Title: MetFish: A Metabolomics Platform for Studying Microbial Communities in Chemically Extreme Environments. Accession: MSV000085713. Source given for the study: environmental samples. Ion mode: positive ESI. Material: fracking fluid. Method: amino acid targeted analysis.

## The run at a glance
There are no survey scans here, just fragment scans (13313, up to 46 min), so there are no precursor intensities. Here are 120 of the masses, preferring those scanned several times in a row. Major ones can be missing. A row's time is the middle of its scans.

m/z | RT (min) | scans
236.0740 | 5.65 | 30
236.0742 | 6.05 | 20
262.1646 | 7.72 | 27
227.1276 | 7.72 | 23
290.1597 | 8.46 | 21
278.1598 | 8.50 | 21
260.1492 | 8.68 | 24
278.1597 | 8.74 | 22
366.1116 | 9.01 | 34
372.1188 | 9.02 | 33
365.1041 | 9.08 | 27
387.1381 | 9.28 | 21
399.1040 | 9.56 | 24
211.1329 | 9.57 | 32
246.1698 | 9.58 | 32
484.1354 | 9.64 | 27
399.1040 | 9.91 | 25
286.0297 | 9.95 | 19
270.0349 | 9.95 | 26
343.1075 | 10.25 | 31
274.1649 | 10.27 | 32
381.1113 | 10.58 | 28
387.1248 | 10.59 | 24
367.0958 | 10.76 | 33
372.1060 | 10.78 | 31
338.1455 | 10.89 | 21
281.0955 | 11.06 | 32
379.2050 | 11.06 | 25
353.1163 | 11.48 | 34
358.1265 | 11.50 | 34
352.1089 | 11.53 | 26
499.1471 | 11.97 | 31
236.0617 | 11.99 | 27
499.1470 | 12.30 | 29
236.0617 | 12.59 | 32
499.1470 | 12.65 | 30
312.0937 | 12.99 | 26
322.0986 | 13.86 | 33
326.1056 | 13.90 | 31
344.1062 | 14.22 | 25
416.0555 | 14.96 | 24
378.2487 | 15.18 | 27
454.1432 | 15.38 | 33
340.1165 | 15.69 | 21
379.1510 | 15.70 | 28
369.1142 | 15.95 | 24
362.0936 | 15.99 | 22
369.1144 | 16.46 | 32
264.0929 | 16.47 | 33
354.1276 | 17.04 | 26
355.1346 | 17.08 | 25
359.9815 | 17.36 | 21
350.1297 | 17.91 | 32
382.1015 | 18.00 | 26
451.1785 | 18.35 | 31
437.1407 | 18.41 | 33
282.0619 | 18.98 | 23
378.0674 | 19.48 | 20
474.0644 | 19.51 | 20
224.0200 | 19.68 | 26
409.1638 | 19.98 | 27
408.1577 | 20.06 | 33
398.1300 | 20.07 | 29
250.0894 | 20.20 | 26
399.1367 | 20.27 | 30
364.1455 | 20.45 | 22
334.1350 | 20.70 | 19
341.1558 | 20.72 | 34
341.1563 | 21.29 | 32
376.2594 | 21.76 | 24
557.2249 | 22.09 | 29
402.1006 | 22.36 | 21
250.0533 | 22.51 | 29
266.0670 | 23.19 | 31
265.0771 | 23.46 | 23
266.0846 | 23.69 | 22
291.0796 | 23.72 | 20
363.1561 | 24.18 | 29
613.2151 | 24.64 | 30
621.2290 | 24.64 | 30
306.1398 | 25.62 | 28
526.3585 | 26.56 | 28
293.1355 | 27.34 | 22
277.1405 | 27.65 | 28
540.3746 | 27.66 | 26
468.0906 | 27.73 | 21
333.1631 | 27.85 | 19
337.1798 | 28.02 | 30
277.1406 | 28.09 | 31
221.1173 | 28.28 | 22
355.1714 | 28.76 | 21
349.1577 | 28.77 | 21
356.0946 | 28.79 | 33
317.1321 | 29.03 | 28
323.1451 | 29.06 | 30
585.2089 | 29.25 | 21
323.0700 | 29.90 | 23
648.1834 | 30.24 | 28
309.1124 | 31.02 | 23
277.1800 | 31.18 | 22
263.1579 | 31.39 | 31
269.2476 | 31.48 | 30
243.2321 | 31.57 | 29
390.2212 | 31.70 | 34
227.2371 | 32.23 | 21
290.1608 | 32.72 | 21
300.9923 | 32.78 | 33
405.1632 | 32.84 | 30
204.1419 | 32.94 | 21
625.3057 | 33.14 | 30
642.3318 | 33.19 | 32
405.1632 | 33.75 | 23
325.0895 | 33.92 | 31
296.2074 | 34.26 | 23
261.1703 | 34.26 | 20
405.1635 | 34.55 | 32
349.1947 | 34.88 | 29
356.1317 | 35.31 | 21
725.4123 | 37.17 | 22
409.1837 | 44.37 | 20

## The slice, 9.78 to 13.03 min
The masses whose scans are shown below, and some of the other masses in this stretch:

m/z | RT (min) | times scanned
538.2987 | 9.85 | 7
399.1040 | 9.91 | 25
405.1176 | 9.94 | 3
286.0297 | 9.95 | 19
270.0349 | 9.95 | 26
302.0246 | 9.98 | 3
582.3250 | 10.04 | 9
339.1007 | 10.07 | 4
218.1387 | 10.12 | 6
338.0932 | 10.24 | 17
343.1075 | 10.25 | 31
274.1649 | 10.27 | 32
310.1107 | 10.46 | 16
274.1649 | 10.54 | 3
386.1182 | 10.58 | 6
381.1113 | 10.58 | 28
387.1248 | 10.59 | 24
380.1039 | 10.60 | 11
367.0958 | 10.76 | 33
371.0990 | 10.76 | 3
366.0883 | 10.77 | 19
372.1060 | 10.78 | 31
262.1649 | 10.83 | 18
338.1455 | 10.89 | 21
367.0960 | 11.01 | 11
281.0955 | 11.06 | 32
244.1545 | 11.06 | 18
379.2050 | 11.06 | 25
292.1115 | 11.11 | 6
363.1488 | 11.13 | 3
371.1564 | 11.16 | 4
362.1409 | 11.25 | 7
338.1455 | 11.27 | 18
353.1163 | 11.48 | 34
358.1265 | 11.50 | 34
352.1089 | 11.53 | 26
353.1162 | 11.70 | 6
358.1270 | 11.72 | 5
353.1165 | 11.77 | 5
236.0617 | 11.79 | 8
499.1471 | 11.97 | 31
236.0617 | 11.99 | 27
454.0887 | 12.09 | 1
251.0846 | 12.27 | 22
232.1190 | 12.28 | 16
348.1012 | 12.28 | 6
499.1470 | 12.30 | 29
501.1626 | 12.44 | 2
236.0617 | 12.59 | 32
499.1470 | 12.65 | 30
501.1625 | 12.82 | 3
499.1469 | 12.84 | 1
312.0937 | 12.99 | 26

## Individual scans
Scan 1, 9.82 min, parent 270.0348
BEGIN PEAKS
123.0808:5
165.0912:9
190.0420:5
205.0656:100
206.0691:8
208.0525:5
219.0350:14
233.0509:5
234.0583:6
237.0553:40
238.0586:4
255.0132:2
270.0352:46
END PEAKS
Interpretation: Likely metal adduct ion.

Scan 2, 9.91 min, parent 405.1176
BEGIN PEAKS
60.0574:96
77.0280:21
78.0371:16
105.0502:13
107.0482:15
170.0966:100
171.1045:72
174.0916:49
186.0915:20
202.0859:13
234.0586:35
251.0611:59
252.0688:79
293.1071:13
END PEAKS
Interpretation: By mass alone: 174.0916 C11H12NO+.

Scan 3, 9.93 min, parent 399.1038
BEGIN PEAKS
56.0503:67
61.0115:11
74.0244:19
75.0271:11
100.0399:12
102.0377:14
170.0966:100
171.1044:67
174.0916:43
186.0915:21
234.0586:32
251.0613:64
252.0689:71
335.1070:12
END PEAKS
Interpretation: [M+H]+ of C17H22N2O5S2; a weak lead is CN(C)c1cccc2c(S(=O)(=O)NC(CCS(C)=O)C(=O)O)cccc12 or something close to it.
Structure candidates for C17H22N2O5S2 [M+H]+, most likely first:
33% CN(C)c1cccc2c(S(=O)(=O)NC(CCS(C)=O)C(=O)O)cccc12
67% none of these
Peak assignments:
56.0503 C3H6N+
61.0115 C2H5S+
74.0244 C2H4NO2+
75.0271 C3H7S+
100.0399 C4H6NO2+
102.0377 C4H8NS+
174.0916 C11H12NO+
186.0915 C12H12NO+
234.0586 C12H12NO2S+
251.0613 C12H13NO3S+•
335.1070 C16H19N2O4S+ loss of CH4OS

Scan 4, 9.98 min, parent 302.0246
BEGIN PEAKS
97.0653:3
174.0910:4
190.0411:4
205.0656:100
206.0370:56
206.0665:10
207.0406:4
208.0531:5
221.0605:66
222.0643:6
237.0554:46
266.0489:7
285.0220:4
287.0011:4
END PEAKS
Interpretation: Tentative formulas, best first: C12H13ClNO4S+ 0.32; C11H13NO5PS+ 0.31.

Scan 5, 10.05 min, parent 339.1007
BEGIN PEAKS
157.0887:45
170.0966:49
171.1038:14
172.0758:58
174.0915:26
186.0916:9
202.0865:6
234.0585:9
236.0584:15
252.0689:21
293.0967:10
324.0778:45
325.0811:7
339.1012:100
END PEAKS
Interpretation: [M+H]+ of C15H18N2O5S; best candidate, uncertain: CN(C)c1cccc2c(S(=O)(=O)NC(CO)C(=O)O)cccc12.
Structure candidates for C15H18N2O5S [M+H]+, most likely first:
56% CN(C)c1cccc2c(S(=O)(=O)NC(CO)C(=O)O)cccc12
44% none of these
Peak assignments:
157.0887 C11H11N+•
172.0758 C11H10NO+
174.0915 C11H12NO+
186.0916 C12H12NO+
202.0865 C12H12NO2+
234.0585 C12H12NO2S+
236.0584 C14H8N2O2+•
293.0967 C14H17N2O3S+ loss of CH2O2
339.1012 C15H19N2O5S+ precursor

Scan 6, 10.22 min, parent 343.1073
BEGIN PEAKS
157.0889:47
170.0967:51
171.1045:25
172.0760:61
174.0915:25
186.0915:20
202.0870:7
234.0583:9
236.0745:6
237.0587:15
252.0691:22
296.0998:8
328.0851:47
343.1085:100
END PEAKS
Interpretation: Probably not a sample metabolite as such: calcium adduct ion, CaC15H22NO4Na+.

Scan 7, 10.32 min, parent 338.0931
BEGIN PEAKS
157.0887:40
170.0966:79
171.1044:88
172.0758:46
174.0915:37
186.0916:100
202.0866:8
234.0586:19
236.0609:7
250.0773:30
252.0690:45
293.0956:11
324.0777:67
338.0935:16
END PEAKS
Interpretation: Probably not a sample metabolite as such: calcium adduct ion, CaC9H22N4O5S+.

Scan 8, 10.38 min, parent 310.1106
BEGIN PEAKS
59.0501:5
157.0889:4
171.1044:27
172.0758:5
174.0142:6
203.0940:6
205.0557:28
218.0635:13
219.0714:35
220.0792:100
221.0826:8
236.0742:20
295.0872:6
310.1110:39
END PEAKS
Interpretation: Tentative composition C15H20NO4S+.
Peak assignments:
59.0501 C3H7O+
172.0758 C11H10NO+
205.0557 C11H11NOS+•
218.0635 C12H12NOS+ loss of C3H8O3
219.0714 C12H13NOS+•
220.0792 C12H14NOS+ loss of C3H6O3
236.0742 C12H14NO2S+ loss of C3H6O2
310.1110 C15H20NO4S+ precursor

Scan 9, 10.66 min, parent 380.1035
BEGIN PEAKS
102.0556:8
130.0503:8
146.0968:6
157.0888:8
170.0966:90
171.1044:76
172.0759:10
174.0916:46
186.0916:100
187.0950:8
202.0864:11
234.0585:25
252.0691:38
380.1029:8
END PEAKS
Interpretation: By mass alone: 146.0968 C10H12N+, 130.0503 C5H8NO3+, 102.0556 C4H8NO2+.

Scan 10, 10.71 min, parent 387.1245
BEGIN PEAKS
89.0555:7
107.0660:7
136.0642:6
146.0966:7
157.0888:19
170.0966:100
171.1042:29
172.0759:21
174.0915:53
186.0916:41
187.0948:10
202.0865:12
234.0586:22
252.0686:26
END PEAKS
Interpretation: By mass alone: 172.0759 C11H10NO+, 146.0966 C10H12N+.

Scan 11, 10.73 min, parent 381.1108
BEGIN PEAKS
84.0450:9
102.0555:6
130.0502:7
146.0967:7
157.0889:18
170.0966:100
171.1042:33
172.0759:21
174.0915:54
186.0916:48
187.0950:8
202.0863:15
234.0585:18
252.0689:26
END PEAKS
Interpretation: [M+H]+ of C17H20N2O6S; best candidate, uncertain: CN(C)c1cccc2c(S(=O)(=O)NC(CCC(=O)O)C(=O)O)cccc12.
Structure candidates for C17H20N2O6S [M+H]+, most likely first:
56% CN(C)c1cccc2c(S(=O)(=O)NC(CCC(=O)O)C(=O)O)cccc12
44% none of these
Peak assignments:
84.0450 C4H6NO+
102.0555 C4H8NO2+
130.0502 C5H8NO3+
146.0967 C10H12N+
157.0889 C11H11N+•
172.0759 C11H10NO+
174.0915 C11H12NO+
186.0916 C12H12NO+
202.0863 C12H12NO2+
234.0585 C12H12NO2S+

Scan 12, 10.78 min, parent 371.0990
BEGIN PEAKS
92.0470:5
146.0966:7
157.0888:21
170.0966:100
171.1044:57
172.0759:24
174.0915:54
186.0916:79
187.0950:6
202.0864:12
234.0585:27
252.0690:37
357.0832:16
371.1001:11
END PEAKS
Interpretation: By mass alone: 146.0966 C10H12N+.

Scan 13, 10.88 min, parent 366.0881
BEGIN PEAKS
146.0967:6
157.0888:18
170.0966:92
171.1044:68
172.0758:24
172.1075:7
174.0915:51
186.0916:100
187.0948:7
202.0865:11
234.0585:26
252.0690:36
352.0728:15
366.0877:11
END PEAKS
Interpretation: Probably not a sample metabolite as such: calcium adduct ion, CaC10H22N4O6S+.

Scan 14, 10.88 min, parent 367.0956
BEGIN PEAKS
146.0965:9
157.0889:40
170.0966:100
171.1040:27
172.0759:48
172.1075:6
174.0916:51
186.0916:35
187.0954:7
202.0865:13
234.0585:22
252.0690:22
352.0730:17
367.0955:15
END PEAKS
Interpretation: [M+H]+ of C16H18N2O6S; best candidate, uncertain: CN(C)c1cccc2c(S(=O)(=O)NC(CC(=O)O)C(=O)O)cccc12.
Structure candidates for C16H18N2O6S [M+H]+, most likely first:
53% CN(C)c1cccc2c(S(=O)(=O)NC(CC(=O)O)C(=O)O)cccc12
6% CN(C)c1cccc2c(S(=O)(=O)N(CC(=O)O)CC(=O)O)cccc12
41% none of these
Peak assignments:
146.0965 C10H12N+
157.0889 C11H11N+•
172.0759 C11H10NO+
174.0916 C11H12NO+
186.0916 C12H12NO+
202.0865 C12H12NO2+
234.0585 C12H12NO2S+
252.0690 C12H14NO3S+
352.0730 C15H16N2O6S+•
367.0955 C16H19N2O6S+ precursor

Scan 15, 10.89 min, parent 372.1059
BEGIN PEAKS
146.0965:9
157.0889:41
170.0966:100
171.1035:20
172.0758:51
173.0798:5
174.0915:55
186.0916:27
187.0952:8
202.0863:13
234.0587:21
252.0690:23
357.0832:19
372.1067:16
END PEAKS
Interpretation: By mass alone: 146.0965 C10H12N+.

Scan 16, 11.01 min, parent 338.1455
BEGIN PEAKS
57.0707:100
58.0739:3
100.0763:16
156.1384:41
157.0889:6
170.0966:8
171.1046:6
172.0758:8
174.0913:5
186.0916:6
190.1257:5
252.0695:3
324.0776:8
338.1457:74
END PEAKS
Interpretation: By mass alone: 100.0763 C5H10NO+.

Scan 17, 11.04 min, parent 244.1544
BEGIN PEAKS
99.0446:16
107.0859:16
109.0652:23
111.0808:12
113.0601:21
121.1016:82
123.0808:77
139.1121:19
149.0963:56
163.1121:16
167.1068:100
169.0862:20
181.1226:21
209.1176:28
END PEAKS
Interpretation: The ion is C12H22NO4+.
Peak assignments:
99.0446 C5H7O2+
107.0859 C8H11+
109.0652 C7H9O+
111.0808 C7H11O+
113.0601 C6H9O2+
121.1016 C9H13+
123.0808 C8H11O+
139.1121 C9H15O+
149.0963 C10H13O+
163.1121 C11H15O+
167.1068 C10H15O2+ loss of C2H7NO2
169.0862 C9H13O3+ loss of C3H9NO
181.1226 C11H17O2+ loss of CH5NO2
209.1176 C12H17O3+ loss of H2O + NH3

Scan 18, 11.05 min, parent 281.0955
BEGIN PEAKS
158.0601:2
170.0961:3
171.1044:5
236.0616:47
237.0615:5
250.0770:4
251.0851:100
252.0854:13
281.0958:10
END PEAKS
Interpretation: Ion C13H17N2O3S+, likely [M+H]+ of C13H16N2O3S; structure open.
Structure candidates for C13H16N2O3S [M+H]+, most likely first:
23% CN(C)c1cccc2c(S(=O)(=O)NCO)cccc12 (in silico)
77% none of these
Peak assignments:
236.0616 C11H12N2O2S+•
251.0851 C12H15N2O2S+ loss of CH2O
281.0958 C13H17N2O3S+ precursor

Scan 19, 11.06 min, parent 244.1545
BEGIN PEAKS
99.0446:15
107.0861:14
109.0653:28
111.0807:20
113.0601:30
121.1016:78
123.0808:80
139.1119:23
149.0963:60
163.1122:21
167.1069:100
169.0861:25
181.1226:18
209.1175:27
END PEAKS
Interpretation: The ion is C12H22NO4+.
Peak assignments:
99.0446 C5H7O2+
107.0861 C8H11+
109.0653 C7H9O+
111.0807 C7H11O+
113.0601 C6H9O2+
121.1016 C9H13+
123.0808 C8H11O+
139.1119 C9H15O+
149.0963 C10H13O+
163.1122 C11H15O+
167.1069 C10H15O2+ loss of C2H7NO2
169.0861 C9H13O3+ loss of C3H9NO
181.1226 C11H17O2+ loss of CH5NO2
209.1175 C12H17O3+ loss of H2O + NH3

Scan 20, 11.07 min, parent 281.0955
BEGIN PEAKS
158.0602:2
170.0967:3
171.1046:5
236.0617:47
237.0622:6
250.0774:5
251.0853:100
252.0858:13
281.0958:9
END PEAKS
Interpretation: Ion C13H17N2O3S+, likely [M+H]+ of C13H16N2O3S; structure open. Class: Naphthalenes.
Structure candidates for C13H16N2O3S [M+H]+, most likely first:
23% CN(C)c1cccc2c(S(=O)(=O)NCO)cccc12 (in silico)
77% none of these
Peak assignments:
236.0617 C11H12N2O2S+•
251.0853 C12H15N2O2S+ loss of CH2O
281.0958 C13H17N2O3S+ precursor

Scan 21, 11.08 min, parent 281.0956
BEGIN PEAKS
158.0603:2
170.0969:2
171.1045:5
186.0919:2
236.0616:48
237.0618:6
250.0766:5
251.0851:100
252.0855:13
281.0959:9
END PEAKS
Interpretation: Ion C13H17N2O3S+, likely [M+H]+ of C13H16N2O3S; structure open.
Structure candidates for C13H16N2O3S [M+H]+, most likely first:
23% CN(C)c1cccc2c(S(=O)(=O)NCO)cccc12 (in silico)
77% none of these
Peak assignments:
236.0616 C11H12N2O2S+•
251.0851 C12H15N2O2S+ loss of CH2O
281.0959 C13H17N2O3S+ precursor

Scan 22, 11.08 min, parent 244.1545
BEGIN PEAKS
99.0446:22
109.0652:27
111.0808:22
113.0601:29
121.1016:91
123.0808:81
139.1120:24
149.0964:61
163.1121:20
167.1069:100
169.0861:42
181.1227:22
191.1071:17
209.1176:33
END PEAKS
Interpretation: The ion is C12H22NO4+.
Peak assignments:
99.0446 C5H7O2+
109.0652 C7H9O+
111.0808 C7H11O+
113.0601 C6H9O2+
121.1016 C9H13+
123.0808 C8H11O+
139.1120 C9H15O+
149.0964 C10H13O+
163.1121 C11H15O+
167.1069 C10H15O2+ loss of C2H7NO2
169.0861 C9H13O3+ loss of C3H9NO
181.1227 C11H17O2+ loss of CH5NO2
191.1071 C12H15O2+ loss of 2 H2O + NH3
209.1176 C12H17O3+ loss of H2O + NH3

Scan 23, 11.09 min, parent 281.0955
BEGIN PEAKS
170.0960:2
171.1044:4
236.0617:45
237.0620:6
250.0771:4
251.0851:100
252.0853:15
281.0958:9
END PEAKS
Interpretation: Ion C13H17N2O3S+, likely [M+H]+ of C13H16N2O3S; structure open.
Structure candidates for C13H16N2O3S [M+H]+, most likely first:
23% CN(C)c1cccc2c(S(=O)(=O)NCO)cccc12 (in silico)
77% none of these
Peak assignments:
236.0617 C11H12N2O2S+•
251.0851 C12H15N2O2S+ loss of CH2O
281.0958 C13H17N2O3S+ precursor

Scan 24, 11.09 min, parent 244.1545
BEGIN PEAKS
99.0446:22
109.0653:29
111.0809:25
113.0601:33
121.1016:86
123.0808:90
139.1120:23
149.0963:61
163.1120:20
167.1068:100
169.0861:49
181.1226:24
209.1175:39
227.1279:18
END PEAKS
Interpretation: The ion is C12H22NO4+.
Peak assignments:
99.0446 C5H7O2+
109.0653 C7H9O+
111.0809 C7H11O+
113.0601 C6H9O2+
121.1016 C9H13+
123.0808 C8H11O+
139.1120 C9H15O+
149.0963 C10H13O+
163.1120 C11H15O+
167.1068 C10H15O2+ loss of C2H7NO2
169.0861 C9H13O3+ loss of C3H9NO
181.1226 C11H17O2+ loss of CH5NO2
209.1175 C12H17O3+ loss of H2O + NH3
227.1279 C12H19O4+ loss of NH3

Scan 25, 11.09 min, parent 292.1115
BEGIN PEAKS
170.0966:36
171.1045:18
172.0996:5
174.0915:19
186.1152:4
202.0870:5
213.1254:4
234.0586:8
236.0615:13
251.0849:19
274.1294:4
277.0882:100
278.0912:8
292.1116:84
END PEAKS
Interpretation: Ion C14H18N3O2S+, likely [M+H]+ of C14H17N3O2S; structure open.
Peak assignments:
174.0915 C11H12NO+
202.0870 C12H12NO2+ loss of C2H6N2S
234.0586 C12H12NO2S+ loss of C2H6N2
236.0615 C11H12N2O2S+•
277.0882 C13H15N3O2S+•
292.1116 C14H18N3O2S+ precursor

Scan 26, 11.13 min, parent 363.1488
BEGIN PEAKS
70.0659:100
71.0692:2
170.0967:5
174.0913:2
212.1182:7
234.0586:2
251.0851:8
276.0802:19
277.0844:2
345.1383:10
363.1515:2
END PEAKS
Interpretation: Tentative composition C17H23N4O3S+.
Peak assignments:
70.0659 C4H8N+
212.1182 C13H14N3+
251.0851 C12H15N2O2S+
363.1515 C17H23N4O3S+ precursor

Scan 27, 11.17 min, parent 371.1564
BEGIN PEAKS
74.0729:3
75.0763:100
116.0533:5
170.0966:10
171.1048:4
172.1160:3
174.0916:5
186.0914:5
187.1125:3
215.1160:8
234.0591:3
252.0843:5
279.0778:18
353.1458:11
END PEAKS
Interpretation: Precursor loses H2O to 353.1458. By mass alone: 174.0916 C11H12NO+.

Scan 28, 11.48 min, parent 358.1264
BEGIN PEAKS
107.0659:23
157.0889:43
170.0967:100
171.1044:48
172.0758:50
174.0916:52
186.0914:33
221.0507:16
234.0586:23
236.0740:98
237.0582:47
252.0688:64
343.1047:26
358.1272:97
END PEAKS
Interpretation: By mass alone: 174.0916 C11H12NO+.

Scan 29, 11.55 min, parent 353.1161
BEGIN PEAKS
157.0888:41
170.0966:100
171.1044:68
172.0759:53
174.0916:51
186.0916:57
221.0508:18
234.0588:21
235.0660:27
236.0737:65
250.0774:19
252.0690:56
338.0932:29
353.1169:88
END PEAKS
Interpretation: Probably not a sample metabolite as such: calcium adduct ion, CaC12H26N2O5Cl+.

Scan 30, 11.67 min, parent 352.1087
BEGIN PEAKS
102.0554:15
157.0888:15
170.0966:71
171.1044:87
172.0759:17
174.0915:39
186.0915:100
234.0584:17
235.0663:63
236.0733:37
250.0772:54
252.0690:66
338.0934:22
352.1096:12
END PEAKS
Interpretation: Probably not a sample metabolite as such: calcium adduct ion, CaC10H24N4O5S+.

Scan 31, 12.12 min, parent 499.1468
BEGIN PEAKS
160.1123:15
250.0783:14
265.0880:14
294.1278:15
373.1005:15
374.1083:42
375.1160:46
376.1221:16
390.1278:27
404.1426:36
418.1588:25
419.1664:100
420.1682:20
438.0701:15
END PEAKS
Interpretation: By mass alone: 160.1123 C11H14N+.

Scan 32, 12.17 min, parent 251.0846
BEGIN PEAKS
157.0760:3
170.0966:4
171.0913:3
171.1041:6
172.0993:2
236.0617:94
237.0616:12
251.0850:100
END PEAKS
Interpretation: [M+H]+ of C12H14N2O2S, probably Dansylamide, CN(C)c1cccc2c(S(N)(=O)=O)cccc12. Class: Naphthalenes.
Structure candidates for C12H14N2O2S [M+H]+, most likely first:
78% Dansylamide, CN(C)c1cccc2c(S(N)(=O)=O)cccc12
22% none of these
Peak assignments:
236.0617 C11H12N2O2S+•
251.0850 C12H15N2O2S+ precursor

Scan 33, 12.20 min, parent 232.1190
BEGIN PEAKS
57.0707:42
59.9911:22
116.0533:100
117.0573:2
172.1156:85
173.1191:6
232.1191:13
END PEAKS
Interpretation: Tentative composition C11H22NS2+.
Structure candidates for C11H21NS2 [M+H]+, most likely first:
21% ethenyl N,N-dibutylcarbamodithioate, C=CSC(=S)N(CCCC)CCCC
79% none of these
Peak assignments:
57.0707 C4H9+
59.9911 CH2NS+
116.0533 C5H10NS+
172.1156 C9H18NS+ loss of C2H4S
232.1191 C11H22NS2+ precursor

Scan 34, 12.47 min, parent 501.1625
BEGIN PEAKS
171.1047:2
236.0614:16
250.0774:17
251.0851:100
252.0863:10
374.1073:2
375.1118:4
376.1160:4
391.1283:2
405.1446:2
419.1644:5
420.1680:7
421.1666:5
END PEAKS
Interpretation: [2M+H]+ of C12H14N2O2S, probably Dansylamide, CN(C)c1cccc2c(S(N)(=O)=O)cccc12. This ion alone may not settle the call.
Peak assignments:
236.0614 C11H12N2O2S+•
250.0774 C12H14N2O2S+•
251.0851 C12H15N2O2S+
376.1160 C18H22N3O2S2+

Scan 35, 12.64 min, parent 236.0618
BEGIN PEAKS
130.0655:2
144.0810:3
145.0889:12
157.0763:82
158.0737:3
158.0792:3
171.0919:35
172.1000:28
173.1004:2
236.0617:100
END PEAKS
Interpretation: By mass alone: 157.0763 C10H9N2+.

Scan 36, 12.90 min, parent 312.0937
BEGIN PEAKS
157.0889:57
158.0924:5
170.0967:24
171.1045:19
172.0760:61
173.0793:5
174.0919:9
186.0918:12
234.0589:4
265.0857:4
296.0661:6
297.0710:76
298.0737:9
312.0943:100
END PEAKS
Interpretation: Tentative formulas, best first: C14H19ClN3OS+ 0.38.

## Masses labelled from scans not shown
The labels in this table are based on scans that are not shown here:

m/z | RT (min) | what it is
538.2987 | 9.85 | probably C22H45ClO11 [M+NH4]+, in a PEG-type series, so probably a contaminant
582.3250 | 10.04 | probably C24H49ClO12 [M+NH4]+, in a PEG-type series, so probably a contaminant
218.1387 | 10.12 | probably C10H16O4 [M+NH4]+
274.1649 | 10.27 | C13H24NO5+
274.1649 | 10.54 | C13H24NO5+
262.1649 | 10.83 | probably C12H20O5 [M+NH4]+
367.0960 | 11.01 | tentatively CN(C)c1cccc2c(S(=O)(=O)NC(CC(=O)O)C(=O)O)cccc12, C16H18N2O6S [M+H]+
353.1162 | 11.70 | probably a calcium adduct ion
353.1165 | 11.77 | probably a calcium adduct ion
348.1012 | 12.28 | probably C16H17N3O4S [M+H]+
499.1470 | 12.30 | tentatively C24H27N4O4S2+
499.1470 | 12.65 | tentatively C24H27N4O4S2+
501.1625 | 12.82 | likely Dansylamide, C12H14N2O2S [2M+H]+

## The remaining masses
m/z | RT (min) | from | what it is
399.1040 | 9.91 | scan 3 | tentatively CN(C)c1cccc2c(S(=O)(=O)NC(CCS(C)=O)C(=O)O)cccc12 or an isomer, C17H22N2O5S2 [M+H]+
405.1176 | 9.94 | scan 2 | unassigned
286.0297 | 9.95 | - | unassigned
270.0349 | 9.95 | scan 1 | probably a metal adduct ion
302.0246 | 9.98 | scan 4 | unassigned
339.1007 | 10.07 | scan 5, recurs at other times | tentatively CN(C)c1cccc2c(S(=O)(=O)NC(CO)C(=O)O)cccc12, C15H18N2O5S [M+H]+ (perhaps background, or a peak's tail)
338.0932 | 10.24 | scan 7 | probably a calcium adduct ion
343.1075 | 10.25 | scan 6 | probably a calcium adduct ion
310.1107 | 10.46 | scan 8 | tentatively C15H20NO4S+
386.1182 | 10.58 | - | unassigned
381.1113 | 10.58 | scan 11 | tentatively CN(C)c1cccc2c(S(=O)(=O)NC(CCC(=O)O)C(=O)O)cccc12, C17H20N2O6S [M+H]+
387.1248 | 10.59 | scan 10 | unassigned
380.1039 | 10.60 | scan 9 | unassigned
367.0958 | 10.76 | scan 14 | tentatively CN(C)c1cccc2c(S(=O)(=O)NC(CC(=O)O)C(=O)O)cccc12, C16H18N2O6S [M+H]+
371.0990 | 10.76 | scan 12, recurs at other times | unassigned (perhaps background, or a peak's tail)
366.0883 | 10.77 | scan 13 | probably a calcium adduct ion
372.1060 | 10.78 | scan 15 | unassigned
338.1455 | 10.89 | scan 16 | unassigned
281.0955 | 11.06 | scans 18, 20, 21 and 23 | probably C13H16N2O3S [M+H]+
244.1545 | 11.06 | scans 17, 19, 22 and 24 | C12H22NO4+
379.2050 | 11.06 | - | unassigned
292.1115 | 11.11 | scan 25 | probably C14H17N3O2S [M+H]+
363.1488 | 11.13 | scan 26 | tentatively C17H23N4O3S+
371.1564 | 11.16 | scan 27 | unassigned
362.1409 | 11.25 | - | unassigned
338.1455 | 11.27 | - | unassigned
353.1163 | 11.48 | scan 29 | probably a calcium adduct ion
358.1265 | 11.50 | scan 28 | unassigned
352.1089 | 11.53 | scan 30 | probably a calcium adduct ion
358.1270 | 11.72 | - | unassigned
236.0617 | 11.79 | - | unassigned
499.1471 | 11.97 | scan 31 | unassigned
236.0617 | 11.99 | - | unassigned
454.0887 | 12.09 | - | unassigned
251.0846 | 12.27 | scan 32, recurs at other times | likely Dansylamide, C12H14N2O2S [M+H]+ (perhaps background, or a peak's tail)
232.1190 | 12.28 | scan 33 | tentatively C11H22NS2+
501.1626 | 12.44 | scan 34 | likely Dansylamide, C12H14N2O2S [2M+H]+
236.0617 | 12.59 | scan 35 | unassigned
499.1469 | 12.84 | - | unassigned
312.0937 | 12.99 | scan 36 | unassigned